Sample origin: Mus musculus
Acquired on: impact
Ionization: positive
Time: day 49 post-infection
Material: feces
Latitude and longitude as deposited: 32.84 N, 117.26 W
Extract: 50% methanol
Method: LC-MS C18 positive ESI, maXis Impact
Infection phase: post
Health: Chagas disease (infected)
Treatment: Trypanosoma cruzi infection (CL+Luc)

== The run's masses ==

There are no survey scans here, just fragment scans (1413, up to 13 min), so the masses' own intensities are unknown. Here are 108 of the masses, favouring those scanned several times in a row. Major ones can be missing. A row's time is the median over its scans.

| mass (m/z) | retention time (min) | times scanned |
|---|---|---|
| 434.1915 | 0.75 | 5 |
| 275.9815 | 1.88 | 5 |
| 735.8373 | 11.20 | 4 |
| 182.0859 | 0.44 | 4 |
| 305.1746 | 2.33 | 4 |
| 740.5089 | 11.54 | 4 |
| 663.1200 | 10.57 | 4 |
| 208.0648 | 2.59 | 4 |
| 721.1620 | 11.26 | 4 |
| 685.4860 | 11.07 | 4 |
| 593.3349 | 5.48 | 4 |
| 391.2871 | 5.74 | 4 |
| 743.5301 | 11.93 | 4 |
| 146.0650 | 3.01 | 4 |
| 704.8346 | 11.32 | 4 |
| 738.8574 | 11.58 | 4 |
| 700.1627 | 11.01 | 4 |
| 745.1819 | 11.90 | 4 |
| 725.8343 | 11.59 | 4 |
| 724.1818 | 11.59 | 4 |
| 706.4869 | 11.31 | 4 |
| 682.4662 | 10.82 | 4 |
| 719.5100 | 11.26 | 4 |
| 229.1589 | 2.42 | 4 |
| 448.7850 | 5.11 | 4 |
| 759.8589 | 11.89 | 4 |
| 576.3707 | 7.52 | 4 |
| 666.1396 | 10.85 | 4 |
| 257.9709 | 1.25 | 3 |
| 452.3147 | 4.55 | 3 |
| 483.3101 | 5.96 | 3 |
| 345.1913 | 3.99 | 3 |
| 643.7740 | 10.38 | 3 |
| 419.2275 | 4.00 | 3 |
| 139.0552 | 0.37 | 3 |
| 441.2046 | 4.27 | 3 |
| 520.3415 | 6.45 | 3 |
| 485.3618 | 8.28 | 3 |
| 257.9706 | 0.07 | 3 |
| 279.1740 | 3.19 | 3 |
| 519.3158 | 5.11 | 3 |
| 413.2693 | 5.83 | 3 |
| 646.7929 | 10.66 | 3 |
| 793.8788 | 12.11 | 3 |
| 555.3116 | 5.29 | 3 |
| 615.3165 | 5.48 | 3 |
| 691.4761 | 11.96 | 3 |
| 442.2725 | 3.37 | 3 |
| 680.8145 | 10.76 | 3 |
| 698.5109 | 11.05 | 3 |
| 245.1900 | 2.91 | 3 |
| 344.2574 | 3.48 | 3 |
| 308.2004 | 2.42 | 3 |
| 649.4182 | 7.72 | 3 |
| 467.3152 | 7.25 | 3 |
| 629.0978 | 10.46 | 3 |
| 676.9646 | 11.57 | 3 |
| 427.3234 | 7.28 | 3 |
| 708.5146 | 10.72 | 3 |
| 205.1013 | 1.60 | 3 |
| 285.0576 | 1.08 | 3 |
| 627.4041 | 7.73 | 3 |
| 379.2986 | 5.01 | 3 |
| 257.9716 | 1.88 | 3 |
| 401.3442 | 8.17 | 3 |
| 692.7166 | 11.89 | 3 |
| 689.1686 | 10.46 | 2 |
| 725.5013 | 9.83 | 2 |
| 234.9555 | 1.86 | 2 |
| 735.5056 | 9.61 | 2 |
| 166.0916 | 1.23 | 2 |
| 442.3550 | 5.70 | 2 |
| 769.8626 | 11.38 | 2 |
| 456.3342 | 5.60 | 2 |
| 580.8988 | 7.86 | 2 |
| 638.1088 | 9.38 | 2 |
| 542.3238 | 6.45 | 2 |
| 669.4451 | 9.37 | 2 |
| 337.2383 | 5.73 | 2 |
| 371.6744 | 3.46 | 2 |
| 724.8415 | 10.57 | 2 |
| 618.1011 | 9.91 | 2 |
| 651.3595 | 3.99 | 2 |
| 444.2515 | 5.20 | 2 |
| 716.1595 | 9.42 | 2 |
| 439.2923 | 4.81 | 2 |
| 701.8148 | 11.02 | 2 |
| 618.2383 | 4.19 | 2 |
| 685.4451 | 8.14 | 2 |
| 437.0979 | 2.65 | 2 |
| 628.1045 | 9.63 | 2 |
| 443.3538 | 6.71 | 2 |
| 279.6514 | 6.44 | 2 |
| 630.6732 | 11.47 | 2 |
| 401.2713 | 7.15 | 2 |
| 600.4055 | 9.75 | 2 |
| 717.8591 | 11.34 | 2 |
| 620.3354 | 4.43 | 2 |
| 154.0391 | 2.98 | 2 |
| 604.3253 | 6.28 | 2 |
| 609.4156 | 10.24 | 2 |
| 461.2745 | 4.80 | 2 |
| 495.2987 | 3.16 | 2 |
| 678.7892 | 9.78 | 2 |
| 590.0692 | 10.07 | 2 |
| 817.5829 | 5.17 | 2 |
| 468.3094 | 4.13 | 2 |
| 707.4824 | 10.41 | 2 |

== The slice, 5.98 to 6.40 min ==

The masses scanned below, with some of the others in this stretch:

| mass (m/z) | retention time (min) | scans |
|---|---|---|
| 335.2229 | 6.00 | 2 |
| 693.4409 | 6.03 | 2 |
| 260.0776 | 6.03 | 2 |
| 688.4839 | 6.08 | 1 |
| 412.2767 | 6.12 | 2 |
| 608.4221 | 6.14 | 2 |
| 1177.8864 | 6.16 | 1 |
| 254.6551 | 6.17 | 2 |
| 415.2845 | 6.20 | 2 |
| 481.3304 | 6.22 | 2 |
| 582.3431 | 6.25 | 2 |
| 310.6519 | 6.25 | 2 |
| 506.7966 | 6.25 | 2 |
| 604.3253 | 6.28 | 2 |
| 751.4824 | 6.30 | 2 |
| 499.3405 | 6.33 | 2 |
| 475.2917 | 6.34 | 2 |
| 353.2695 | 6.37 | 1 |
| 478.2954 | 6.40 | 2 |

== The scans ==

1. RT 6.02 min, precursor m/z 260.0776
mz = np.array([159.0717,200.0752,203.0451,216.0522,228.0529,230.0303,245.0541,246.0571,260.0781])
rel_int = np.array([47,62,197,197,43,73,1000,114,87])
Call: Candidate ion formulas, none certain: C10H14NO7+ 0.77; C11H18NO2S2+ 0.10. Top candidate: [M+H]+ of C10H13NO7. If C10H14NO7+: fragments: 230.0303 C8H8NO7+, 228.0529 C9H10NO6+, 216.0522 C8H10NO6+.

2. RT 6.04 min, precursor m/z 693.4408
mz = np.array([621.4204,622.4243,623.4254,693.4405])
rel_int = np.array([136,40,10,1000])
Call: C33H66NaO13+; most likely C33H66O13 as [M+Na]+. No structure assigned. This ion alone may not settle the call.

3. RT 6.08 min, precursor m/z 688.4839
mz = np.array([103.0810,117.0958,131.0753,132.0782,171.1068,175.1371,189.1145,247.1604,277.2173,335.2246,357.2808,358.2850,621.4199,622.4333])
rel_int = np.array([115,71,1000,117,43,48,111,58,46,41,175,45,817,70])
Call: Comes out with scan 2, and the two masses fit one molecule, C33H66O13, as [M+Na]+ there and [M+NH4]+ here. The ion is then C33H70NO13+.

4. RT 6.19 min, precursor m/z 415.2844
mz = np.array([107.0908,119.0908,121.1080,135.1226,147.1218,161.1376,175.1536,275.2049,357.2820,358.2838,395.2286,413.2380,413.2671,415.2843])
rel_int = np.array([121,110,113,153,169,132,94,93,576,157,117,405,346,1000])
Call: Tentative composition C24H40NaO4+. A better scan would help confirm this.

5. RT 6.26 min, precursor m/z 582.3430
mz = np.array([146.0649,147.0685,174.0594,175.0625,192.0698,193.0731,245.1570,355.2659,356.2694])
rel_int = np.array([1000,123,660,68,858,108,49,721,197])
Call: Ion formula C34H48NO7+; adduct and structure open. A better scan would help confirm this.

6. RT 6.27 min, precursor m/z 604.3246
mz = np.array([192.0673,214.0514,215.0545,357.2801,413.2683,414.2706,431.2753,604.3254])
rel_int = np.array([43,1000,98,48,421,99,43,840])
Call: Tentative composition C34H47NNaO7+.
Assigned peaks: m/z 604.3254 C34H47NNaO7+ (precursor); m/z 214.0514 C12H8NO3+; m/z 192.0673 C10H10NO3+
Candidates for C34H47NO7 [M+Na]+, with the chance of each: CC(CCC(=O)O)C1CCC2C3C(O)CC4CC(OC(=O)CC5C(=O)Nc6ccccc65)CCC4(C)C3CC(O)C12C (in silico), p=23%; not listed, p=77%

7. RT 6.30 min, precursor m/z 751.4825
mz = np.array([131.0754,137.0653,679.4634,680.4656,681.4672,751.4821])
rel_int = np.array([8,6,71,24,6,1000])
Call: Tentative composition C36H72NaO14+. This ion alone may not settle the call.

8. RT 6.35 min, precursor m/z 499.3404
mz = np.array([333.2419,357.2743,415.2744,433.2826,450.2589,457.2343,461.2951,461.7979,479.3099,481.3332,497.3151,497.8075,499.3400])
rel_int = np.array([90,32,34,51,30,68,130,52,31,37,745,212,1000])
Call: Tentative composition C29H48NaO5+. The call may need more than this one scan.

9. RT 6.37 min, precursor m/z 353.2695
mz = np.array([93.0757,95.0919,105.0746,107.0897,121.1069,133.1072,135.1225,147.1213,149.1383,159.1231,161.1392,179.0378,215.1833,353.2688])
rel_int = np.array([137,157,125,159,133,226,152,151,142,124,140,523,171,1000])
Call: Tentative composition C21H37O4+. A better scan would help confirm this. Some main peaks are unassigned, so the spectrum may be mixed.

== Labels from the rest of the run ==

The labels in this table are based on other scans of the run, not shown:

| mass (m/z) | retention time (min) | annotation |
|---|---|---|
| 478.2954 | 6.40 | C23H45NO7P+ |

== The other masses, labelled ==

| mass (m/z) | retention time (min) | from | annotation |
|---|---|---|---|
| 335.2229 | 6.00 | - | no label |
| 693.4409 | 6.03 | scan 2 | probably C33H66O13 [M+Na]+ |
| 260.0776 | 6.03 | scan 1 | no label |
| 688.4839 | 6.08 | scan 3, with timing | probably [M+NH4]+ of the molecule that gives 693.4409 (C33H66O13) |
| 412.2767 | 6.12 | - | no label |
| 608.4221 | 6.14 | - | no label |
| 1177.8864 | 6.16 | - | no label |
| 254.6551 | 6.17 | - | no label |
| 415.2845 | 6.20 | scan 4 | tentatively C24H40NaO4+ |
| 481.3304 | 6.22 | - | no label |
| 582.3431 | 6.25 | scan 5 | probably C34H48NO7+ |
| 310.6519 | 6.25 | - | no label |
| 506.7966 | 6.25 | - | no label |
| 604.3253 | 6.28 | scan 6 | tentatively C34H47NNaO7+ |
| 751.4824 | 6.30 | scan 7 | tentatively C36H72NaO14+ |
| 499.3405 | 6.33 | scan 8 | tentatively C29H48NaO5+ |
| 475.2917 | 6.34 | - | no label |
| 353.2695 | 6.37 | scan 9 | tentatively C21H37O4+ (the spectrum may be mixed) |

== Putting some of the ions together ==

- At 6.03 min, 2 masses probably come from one molecule, C33H66O13: 693.4409 [M+Na]+ and 688.4839 [M+NH4]+.